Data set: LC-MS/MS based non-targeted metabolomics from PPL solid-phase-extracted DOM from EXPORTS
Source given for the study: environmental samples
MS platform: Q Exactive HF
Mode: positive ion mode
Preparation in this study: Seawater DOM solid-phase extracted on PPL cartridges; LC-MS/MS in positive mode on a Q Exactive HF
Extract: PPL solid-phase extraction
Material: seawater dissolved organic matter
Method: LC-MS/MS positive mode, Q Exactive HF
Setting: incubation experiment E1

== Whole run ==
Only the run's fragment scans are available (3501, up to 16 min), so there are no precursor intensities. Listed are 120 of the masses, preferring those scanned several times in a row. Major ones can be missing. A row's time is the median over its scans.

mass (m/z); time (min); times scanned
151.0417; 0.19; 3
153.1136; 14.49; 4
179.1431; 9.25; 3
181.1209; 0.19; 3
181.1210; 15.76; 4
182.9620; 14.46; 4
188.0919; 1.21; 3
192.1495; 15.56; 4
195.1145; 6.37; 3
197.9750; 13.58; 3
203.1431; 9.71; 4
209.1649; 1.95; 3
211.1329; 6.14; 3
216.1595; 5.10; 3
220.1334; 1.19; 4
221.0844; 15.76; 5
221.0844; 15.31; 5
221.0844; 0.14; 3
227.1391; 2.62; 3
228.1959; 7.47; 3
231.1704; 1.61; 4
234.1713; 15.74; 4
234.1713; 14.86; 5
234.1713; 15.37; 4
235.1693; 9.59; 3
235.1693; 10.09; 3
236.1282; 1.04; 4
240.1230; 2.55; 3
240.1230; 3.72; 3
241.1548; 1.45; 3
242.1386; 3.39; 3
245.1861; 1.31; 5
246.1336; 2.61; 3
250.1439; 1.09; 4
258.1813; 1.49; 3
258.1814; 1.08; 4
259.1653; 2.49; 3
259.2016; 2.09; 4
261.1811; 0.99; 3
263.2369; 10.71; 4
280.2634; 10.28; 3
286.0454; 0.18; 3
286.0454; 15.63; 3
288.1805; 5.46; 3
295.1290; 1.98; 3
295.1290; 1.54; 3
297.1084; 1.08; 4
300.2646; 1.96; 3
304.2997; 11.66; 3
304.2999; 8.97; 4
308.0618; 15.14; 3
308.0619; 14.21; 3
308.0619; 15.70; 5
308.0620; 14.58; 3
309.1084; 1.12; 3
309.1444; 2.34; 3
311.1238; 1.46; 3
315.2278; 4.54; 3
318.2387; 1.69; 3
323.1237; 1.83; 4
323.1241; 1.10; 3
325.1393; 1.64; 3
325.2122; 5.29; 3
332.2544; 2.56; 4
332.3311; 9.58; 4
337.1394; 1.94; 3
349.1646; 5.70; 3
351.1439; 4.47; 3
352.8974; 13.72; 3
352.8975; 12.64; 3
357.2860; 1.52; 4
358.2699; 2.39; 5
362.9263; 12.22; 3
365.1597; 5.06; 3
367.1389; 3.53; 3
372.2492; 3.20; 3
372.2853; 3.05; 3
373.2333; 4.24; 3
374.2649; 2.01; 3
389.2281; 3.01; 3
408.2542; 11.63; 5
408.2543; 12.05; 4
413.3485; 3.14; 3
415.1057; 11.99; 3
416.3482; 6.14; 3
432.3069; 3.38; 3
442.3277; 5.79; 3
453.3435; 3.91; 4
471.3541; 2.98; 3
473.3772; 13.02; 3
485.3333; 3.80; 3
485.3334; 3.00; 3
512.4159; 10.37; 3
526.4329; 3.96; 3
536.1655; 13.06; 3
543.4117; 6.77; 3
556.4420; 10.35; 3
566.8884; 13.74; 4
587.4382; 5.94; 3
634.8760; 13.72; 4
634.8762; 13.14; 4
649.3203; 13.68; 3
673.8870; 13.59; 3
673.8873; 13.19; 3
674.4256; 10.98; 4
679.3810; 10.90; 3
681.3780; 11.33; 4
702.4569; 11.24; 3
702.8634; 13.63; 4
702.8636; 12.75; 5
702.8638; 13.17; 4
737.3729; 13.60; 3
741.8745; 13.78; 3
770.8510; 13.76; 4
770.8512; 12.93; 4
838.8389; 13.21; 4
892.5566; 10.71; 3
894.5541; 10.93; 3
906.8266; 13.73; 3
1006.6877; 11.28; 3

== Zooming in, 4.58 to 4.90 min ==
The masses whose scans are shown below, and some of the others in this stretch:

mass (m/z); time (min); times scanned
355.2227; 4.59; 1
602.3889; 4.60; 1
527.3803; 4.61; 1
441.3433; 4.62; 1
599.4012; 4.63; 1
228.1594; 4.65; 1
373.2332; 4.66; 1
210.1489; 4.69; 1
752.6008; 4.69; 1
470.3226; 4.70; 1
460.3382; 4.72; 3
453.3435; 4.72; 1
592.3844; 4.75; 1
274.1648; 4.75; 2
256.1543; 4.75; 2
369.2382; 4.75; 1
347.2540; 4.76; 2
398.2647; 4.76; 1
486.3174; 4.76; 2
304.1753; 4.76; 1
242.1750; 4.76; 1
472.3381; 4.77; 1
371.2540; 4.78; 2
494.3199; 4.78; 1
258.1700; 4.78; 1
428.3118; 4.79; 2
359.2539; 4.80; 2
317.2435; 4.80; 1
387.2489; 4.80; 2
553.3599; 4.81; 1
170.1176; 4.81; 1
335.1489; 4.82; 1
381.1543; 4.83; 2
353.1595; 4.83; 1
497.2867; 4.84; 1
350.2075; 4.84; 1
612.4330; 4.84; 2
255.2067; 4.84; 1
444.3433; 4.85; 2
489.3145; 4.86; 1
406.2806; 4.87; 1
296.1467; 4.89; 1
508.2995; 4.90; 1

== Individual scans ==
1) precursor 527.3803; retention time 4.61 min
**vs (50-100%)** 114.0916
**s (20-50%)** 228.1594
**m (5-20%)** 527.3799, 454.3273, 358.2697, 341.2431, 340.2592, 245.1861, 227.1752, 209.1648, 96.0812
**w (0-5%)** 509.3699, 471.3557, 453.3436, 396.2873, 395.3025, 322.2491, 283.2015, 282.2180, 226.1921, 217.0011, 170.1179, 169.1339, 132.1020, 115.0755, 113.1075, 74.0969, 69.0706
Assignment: C27H51N4O6+; most likely C27H50N4O6 as [M+H]+. No structure assigned.
Candidates for C27H50N4O6 [M+H]+, with the chance of each: CCC(=O)NCCCCCC(=O)NCCCCCC(=O)NCCCCCC(=O)NCCCCCC(=O)O (in silico) (0.22); not listed (0.78)
Peak formulas, by exact mass: 527.3799 = C27H51N4O6+ precursor; 245.1861 = C12H25N2O3+; 228.1594 = C12H22NO3+; 227.1752 = C12H23N2O2+; 209.1648 = C12H21N2O+; 114.0916 = C6H12NO+; 96.0812 = C6H10N+

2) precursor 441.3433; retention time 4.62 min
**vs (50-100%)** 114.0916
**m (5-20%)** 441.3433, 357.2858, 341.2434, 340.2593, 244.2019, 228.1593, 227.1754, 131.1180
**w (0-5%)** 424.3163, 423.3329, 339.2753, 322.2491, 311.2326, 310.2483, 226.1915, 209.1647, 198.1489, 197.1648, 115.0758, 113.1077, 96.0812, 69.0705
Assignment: Tentative composition C23H45N4O4+.
Peak formulas, by exact mass: 441.3433 = C23H45N4O4+ precursor; 341.2434 = C18H33N2O4+; 339.2753 = C18H35N4O2+; 244.2019 = C12H26N3O2+; 228.1593 = C12H22NO3+; 227.1754 = C12H23N2O2+; 226.1915 = C12H24N3O+; 209.1647 = C12H21N2O+; 131.1180 = C6H15N2O+; 114.0916 = C6H12NO+

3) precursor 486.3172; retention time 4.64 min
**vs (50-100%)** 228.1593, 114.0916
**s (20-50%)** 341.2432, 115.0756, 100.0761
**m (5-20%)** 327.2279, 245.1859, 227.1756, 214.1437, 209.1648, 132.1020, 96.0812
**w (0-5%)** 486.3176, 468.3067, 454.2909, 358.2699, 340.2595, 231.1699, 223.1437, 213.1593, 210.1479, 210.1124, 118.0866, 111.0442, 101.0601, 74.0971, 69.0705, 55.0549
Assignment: The ion is C24H44N3O7+. May be an in-source fragment.
Peak formulas, by exact mass: 486.3176 = C24H44N3O7+ precursor; 327.2279 = C17H31N2O4+; 245.1859 = C12H25N2O3+; 228.1593 = C12H22NO3+; 227.1756 = C12H23N2O2+; 214.1437 = C11H20NO3+; 210.1124 = C11H16NO3+; 209.1648 = C12H21N2O+; 132.1020 = C6H14NO2+; 115.0756 = C6H11O2+; 114.0916 = C6H12NO+; 100.0761 = C5H10NO+; 96.0812 = C6H10N+

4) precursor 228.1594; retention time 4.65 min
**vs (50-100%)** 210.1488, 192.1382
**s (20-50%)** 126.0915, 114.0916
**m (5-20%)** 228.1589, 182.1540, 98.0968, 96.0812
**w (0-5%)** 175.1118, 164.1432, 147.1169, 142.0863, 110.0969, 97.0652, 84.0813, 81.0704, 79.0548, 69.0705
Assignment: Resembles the [M+H]+ spectrum of swainsonine (OC1CN2CCCC(O)C2C1O, m/z 174.1125); the precursor differs by +C4H6. So [M+H]+ of C12H21NO3. The formula is firmer than the structure.
Peak formulas, by exact mass: 228.1589 = C12H22NO3+ precursor; 210.1488 = C12H20NO2+ (loss of H2O); 192.1382 = C12H18NO+ (loss of 2 H2O); 182.1540 = C11H20NO+ (loss of CH2O2); 164.1432 = C11H18N+ (loss of CH2O2 + H2O); 147.1169 = C11H15+; 114.0916 = C6H12NO+; 110.0969 = C7H12N+; 97.0652 = C6H9O+; 96.0812 = C6H10N+; 84.0813 = C5H10N+; 81.0704 = C6H9+; 79.0548 = C6H7+; 69.0705 = C5H9+

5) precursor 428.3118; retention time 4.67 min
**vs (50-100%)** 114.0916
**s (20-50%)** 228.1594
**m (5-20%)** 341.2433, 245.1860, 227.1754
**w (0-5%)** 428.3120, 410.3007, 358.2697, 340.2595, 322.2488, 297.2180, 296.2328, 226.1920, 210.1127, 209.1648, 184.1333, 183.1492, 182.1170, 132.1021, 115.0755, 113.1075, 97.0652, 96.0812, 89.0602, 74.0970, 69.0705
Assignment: C22H42N3O5+; most likely C22H41N3O5 as [M+H]+. No structure assigned.
Peak formulas, by exact mass: 428.3120 = C22H42N3O5+ precursor; 340.2595 = C18H34N3O3+ (loss of C4H8O2); 245.1860 = C12H25N2O3+; 228.1594 = C12H22NO3+; 227.1754 = C12H23N2O2+; 209.1648 = C12H21N2O+; 132.1021 = C6H14NO2+; 114.0916 = C6H12NO+; 96.0812 = C6H10N+

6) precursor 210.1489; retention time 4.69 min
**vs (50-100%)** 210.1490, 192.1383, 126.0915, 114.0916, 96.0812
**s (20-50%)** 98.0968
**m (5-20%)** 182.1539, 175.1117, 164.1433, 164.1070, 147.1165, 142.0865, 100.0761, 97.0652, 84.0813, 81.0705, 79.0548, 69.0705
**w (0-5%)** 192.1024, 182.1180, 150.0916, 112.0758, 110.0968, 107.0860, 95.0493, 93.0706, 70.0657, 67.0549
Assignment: The ion is C12H20NO2+. May be an in-source fragment.
Peak formulas, by exact mass: 210.1490 = C12H20NO2+ precursor; 192.1383 = C12H18NO+ (loss of H2O); 182.1539 = C11H20NO+ (loss of CO); 182.1180 = C10H16NO2+ (loss of C2H4); 175.1117 = C12H15O+ (loss of H2O + NH3); 164.1433 = C11H18N+ (loss of CH2O2); 164.1070 = C10H14NO+ (loss of C2H6O); 147.1165 = C11H15+ (loss of CH5NO2); 142.0865 = C7H12NO2+ (loss of C5H8); 126.0915 = C7H12NO+ (loss of C5H8O); 114.0916 = C6H12NO+ (loss of C6H8O); 100.0761 = C5H10NO+; 98.0968 = C6H12N+; 97.0652 = C6H9O+; 96.0812 = C6H10N+; 84.0813 = C5H10N+; 81.0705 = C6H9+; 79.0548 = C6H7+; 69.0705 = C5H9+; 67.0549 = C5H7+

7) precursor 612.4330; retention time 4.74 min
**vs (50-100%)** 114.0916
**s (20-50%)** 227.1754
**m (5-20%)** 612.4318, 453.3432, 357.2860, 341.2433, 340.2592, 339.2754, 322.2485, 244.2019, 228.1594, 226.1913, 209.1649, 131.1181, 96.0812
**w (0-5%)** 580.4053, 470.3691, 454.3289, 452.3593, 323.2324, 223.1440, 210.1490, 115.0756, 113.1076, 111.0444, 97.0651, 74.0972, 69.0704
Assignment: C31H58N5O7+; most likely C31H57N5O7 as [M+H]+. No structure assigned.
Candidates for C31H57N5O7 [M+H]+, with the chance of each: COC(=O)CCCCC(=O)NCCCCCC(=O)NCCCCCC(=O)NCCCCCC(=O)NCCCCCC(N)=O (in silico) (0.10); not listed (0.90)
Peak formulas, by exact mass: 612.4318 = C31H58N5O7+ precursor; 357.2860 = C18H37N4O3+; 341.2433 = C16H31N5O3+•; 339.2754 = C18H35N4O2+; 244.2019 = C12H26N3O2+; 228.1594 = C12H22NO3+; 227.1754 = C12H23N2O2+; 226.1913 = C12H24N3O+; 209.1649 = C12H21N2O+; 131.1181 = C6H15N2O+; 114.0916 = C6H12NO+; 96.0812 = C6H10N+

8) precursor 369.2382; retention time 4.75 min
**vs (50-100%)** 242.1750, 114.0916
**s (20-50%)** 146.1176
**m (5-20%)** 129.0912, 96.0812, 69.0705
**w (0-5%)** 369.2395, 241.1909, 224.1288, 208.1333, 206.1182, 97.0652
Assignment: Tentative composition C19H33N2O5+.
Peak formulas, by exact mass: 369.2395 = C19H33N2O5+ precursor; 242.1750 = C13H24NO3+; 241.1909 = C13H25N2O2+; 146.1176 = C7H16NO2+; 129.0912 = C7H13O2+; 114.0916 = C6H12NO+; 97.0652 = C6H9O+; 96.0812 = C6H10N+; 69.0705 = C5H9+

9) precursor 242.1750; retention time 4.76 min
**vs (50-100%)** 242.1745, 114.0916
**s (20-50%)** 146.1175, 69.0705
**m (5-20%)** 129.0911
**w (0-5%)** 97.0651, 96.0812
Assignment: The ion is C13H24NO3+. May be an in-source fragment.
Peak formulas, by exact mass: 242.1745 = C13H24NO3+ precursor; 146.1175 = C7H16NO2+ (loss of C6H8O); 129.0911 = C7H13O2+; 114.0916 = C6H12NO+; 97.0651 = C6H9O+; 96.0812 = C6H10N+; 69.0705 = C5H9+

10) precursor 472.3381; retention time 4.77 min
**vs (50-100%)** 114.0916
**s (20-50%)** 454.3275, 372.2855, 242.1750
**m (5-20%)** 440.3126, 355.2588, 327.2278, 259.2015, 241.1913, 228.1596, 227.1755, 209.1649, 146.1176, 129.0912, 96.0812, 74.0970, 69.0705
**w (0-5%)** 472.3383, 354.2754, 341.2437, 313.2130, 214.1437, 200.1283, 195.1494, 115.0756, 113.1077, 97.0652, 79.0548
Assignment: C24H46N3O6+; most likely C24H45N3O6 as [M+H]+. No structure assigned.
Peak formulas, by exact mass: 472.3383 = C24H46N3O6+ precursor; 454.3275 = C24H44N3O5+ (loss of H2O); 440.3126 = C23H42N3O5+ (loss of CH4O); 327.2278 = C17H31N2O4+; 259.2015 = C13H27N2O3+; 242.1750 = C13H24NO3+; 241.1913 = C13H25N2O2+; 228.1596 = C12H22NO3+; 227.1755 = C12H23N2O2+; 209.1649 = C12H21N2O+; 146.1176 = C7H16NO2+; 129.0912 = C7H13O2+; 114.0916 = C6H12NO+; 96.0812 = C6H10N+; 74.0970 = C4H12N+; 69.0705 = C5H9+

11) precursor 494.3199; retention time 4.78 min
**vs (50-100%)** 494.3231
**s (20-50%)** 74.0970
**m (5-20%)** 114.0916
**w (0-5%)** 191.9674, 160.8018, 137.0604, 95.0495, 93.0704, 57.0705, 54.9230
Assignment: Comes out with scan 10, and together they fit one molecule, C24H45N3O6, as [M+H]+ there and [M+Na]+ here. So this ion is probably C24H45N3NaO6+.
Peak formulas, by exact mass: 494.3231 = C24H45N3NaO6+ precursor; 137.0604 = C8H9O2+; 114.0916 = C6H12NO+; 95.0495 = C6H7O+; 93.0704 = C7H9+; 74.0970 = C4H12N+; 57.0705 = C4H9+

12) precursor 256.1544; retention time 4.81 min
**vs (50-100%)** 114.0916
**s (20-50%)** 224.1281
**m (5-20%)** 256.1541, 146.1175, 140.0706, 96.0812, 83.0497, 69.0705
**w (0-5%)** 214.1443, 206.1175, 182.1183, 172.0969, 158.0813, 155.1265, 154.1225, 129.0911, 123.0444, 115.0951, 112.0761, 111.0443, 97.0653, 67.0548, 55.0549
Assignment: The ion is C13H22NO4+.
Peak formulas, by exact mass: 256.1541 = C13H22NO4+ precursor; 224.1281 = C12H18NO3+ (loss of CH4O); 172.0969 = C8H14NO3+ (loss of C5H8O); 146.1175 = C7H16NO2+; 140.0706 = C7H10NO2+; 114.0916 = C6H12NO+; 111.0443 = C6H7O2+; 96.0812 = C6H10N+; 83.0497 = C5H7O+; 69.0705 = C5H9+

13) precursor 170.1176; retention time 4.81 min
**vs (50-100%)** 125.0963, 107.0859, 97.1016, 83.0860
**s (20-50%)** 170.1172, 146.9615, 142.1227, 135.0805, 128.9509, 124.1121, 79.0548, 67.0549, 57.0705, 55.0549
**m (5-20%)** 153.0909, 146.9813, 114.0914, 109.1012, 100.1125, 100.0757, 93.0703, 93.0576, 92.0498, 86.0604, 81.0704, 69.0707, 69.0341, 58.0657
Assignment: The ion is C9H16NO2+. May be an in-source fragment.
Peak formulas, by exact mass: 170.1172 = C9H16NO2+ precursor; 153.0909 = C9H13O2+ (loss of NH3); 142.1227 = C8H16NO+ (loss of CO); 135.0805 = C9H11O+ (loss of H2O + NH3); 125.0963 = C8H13O+ (loss of CH3NO); 124.1121 = C8H14N+ (loss of CH2O2); 114.0914 = C6H12NO+ (loss of C3H4O); 109.1012 = C8H13+ (loss of CH3NO2); 107.0859 = C8H11+ (loss of CH5NO2); 100.1125 = C6H14N+ (loss of C3H2O2); 100.0757 = C5H10NO+ (loss of C4H6O); 97.1016 = C7H13+ (loss of C2H3NO2); 93.0703 = C7H9+ (loss of C2H7NO2); 92.0498 = C6H6N+; 86.0604 = C4H8NO+ (loss of C5H8O); 83.0860 = C6H11+ (loss of C3H5NO2); 81.0704 = C6H9+ (loss of C3H7NO2); 79.0548 = C6H7+ (loss of C3H9NO2); 69.0707 = C5H9+; 69.0341 = C4H5O+; 67.0549 = C5H7+; 58.0657 = C3H8N+; 57.0705 = C4H9+; 55.0549 = C4H7+

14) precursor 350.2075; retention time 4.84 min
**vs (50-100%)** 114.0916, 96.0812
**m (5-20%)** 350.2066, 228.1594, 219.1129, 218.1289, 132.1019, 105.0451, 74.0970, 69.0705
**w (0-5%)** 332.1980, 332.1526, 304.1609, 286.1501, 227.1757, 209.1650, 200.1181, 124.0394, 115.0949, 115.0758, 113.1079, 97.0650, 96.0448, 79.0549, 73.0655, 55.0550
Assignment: C18H28N3O4+; most likely C18H27N3O4 as [M+H]+. No structure assigned. Class: Pyridines and derivatives.
Candidates for C18H27N3O4 [M+H]+, with the chance of each: O=C(O)CCCCCNC(=O)CCCCCNC(=O)c1ccccn1 (in silico) (0.21); not listed (0.79)
Peak formulas, by exact mass: 350.2066 = C18H28N3O4+ precursor; 228.1594 = C12H22NO3+; 219.1129 = C12H15N2O2+; 218.1289 = C12H16N3O+; 132.1019 = C6H14NO2+; 115.0758 = C6H11O2+; 114.0916 = C6H12NO+; 105.0451 = C6H5N2+; 96.0812 = C6H10N+; 74.0970 = C4H12N+; 69.0705 = C5H9+

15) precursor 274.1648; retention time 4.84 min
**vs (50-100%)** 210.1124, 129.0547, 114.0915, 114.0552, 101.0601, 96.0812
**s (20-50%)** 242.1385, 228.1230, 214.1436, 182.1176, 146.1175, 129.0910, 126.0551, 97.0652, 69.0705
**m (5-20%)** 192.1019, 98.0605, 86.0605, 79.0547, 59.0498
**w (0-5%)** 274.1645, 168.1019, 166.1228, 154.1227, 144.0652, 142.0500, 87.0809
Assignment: C13H24NO5+; most likely C13H23NO5 as [M+H]+. No structure assigned.
Candidates for C13H23NO5 [M+H]+, with the chance of each: COC(=O)CCCCCNC(=O)CCCC(=O)OC (in silico) (0.11); 6-[(6-methoxy-6-oxohexyl)amino]-6-oxohexanoic acid, COC(=O)CCCCCNC(=O)CCCCC(=O)O (0.04); not listed (0.85)
Peak formulas, by exact mass: 274.1645 = C13H24NO5+ precursor; 242.1385 = C12H20NO4+ (loss of CH4O); 228.1230 = C11H18NO4+ (loss of C2H6O); 214.1436 = C11H20NO3+ (loss of C2H4O2); 210.1124 = C11H16NO3+; 192.1019 = C11H14NO2+; 182.1176 = C10H16NO2+ (loss of C3H8O3); 168.1019 = C9H14NO2+; 146.1175 = C7H16NO2+; 129.0910 = C7H13O2+; 129.0547 = C6H9O3+; 126.0551 = C6H8NO2+; 114.0915 = C6H12NO+; 114.0552 = C5H8NO2+; 101.0601 = C5H9O2+; 98.0605 = C5H8NO+; 97.0652 = C6H9O+; 96.0812 = C6H10N+; 87.0809 = C5H11O+; 86.0605 = C4H8NO+; 79.0547 = C6H7+; 69.0705 = C5H9+; 59.0498 = C3H7O+

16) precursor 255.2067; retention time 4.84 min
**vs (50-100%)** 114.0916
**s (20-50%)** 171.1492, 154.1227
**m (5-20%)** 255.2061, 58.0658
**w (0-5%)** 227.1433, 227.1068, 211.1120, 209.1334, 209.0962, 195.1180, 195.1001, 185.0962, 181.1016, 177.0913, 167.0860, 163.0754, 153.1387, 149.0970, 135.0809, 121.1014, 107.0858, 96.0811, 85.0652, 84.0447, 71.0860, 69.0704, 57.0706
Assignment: The ion is C14H27N2O2+.
Peak formulas, by exact mass: 255.2061 = C14H27N2O2+ precursor; 171.1492 = C9H19N2O+ (loss of C5H8O); 154.1227 = C9H16NO+; 114.0916 = C6H12NO+; 58.0658 = C3H8N+; 57.0706 = C4H9+

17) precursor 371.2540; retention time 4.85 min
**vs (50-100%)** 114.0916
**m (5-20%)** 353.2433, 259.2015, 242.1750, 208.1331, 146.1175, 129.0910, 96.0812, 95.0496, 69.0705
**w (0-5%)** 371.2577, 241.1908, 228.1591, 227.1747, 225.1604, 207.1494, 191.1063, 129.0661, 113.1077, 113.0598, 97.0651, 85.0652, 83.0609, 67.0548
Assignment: C19H35N2O5+; most likely C19H34N2O5 as [M+H]+. No structure assigned.
Peak formulas, by exact mass: 371.2577 = C19H35N2O5+ precursor; 353.2433 = C19H33N2O4+ (loss of H2O); 259.2015 = C13H27N2O3+; 242.1750 = C13H24NO3+; 208.1331 = C12H18NO2+; 146.1175 = C7H16NO2+; 129.0910 = C7H13O2+; 129.0661 = C5H9N2O2+; 114.0916 = C6H12NO+; 96.0812 = C6H10N+; 95.0496 = C6H7O+; 69.0705 = C5H9+; 67.0548 = C5H7+

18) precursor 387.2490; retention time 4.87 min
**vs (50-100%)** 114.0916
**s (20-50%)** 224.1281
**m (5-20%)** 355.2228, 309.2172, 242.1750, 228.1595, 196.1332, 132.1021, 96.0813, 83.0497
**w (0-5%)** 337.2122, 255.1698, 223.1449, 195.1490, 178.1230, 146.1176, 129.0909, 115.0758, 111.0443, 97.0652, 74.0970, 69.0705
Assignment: C19H35N2O6+; most likely C19H34N2O6 as [M+H]+. No structure assigned.
Peak formulas, by exact mass: 355.2228 = C18H31N2O5+ (loss of CH4O); 337.2122 = C18H29N2O4+; 309.2172 = C17H29N2O3+ (loss of C2H6O3); 242.1750 = C13H24NO3+; 228.1595 = C12H22NO3+; 224.1281 = C12H18NO3+; 196.1332 = C11H18NO2+; 132.1021 = C6H14NO2+; 114.0916 = C6H12NO+; 96.0813 = C6H10N+; 83.0497 = C5H7O+

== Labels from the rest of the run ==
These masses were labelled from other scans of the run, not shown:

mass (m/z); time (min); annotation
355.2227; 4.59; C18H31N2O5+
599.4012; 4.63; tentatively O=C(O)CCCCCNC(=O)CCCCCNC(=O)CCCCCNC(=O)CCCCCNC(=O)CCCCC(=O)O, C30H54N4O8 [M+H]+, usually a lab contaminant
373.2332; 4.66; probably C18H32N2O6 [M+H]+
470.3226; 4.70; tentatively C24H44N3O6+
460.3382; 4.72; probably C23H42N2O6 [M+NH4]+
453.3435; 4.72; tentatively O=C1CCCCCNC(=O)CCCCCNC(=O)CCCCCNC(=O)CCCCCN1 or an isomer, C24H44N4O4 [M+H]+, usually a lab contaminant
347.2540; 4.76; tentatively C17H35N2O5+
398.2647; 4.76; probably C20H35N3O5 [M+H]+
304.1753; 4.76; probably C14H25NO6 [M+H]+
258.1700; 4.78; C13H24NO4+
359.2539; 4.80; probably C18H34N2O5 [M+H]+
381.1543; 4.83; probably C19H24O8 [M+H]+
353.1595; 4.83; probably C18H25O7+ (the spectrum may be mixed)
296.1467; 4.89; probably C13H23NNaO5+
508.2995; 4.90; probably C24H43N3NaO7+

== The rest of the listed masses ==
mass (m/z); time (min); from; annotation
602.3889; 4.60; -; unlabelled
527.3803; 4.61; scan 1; probably C27H50N4O6 [M+H]+
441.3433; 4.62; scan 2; tentatively C23H45N4O4+
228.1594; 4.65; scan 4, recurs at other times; probably C12H21NO3 [M+H]+ (perhaps background, or a peak's tail)
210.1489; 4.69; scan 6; C12H20NO2+
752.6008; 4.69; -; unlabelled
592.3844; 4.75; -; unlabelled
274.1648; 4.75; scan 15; probably C13H23NO5 [M+H]+
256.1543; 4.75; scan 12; C13H22NO4+
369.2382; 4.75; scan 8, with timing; probably [M+H-H2O]+ of the molecule that gives 387.2489 (C19H34N2O6)
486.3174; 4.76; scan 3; C24H44N3O7+
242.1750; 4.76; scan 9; C13H24NO3+
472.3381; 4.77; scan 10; probably C24H45N3O6 [M+H]+
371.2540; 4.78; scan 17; probably C19H34N2O5 [M+H]+
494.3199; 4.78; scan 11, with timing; probably [M+Na]+ of the molecule that gives 472.3381 (C24H45N3O6)
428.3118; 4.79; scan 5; probably C22H41N3O5 [M+H]+
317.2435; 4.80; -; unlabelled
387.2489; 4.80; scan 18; probably C19H34N2O6 [M+H]+
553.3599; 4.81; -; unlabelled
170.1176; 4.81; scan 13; C9H16NO2+
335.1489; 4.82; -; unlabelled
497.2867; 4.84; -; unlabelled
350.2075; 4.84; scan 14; probably C18H27N3O4 [M+H]+
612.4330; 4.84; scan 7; probably C31H57N5O7 [M+H]+
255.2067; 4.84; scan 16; C14H27N2O2+
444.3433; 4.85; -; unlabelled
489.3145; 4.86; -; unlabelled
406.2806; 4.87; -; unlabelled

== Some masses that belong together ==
- At 4.77 min, 2 masses probably come from one molecule, C24H45N3O6: 472.3381 [M+H]+ and 494.3199 [M+Na]+.
- At 4.80 min, 2 masses probably come from one molecule, C19H34N2O6: 387.2489 [M+H]+ and 369.2382 [M+H-H2O]+.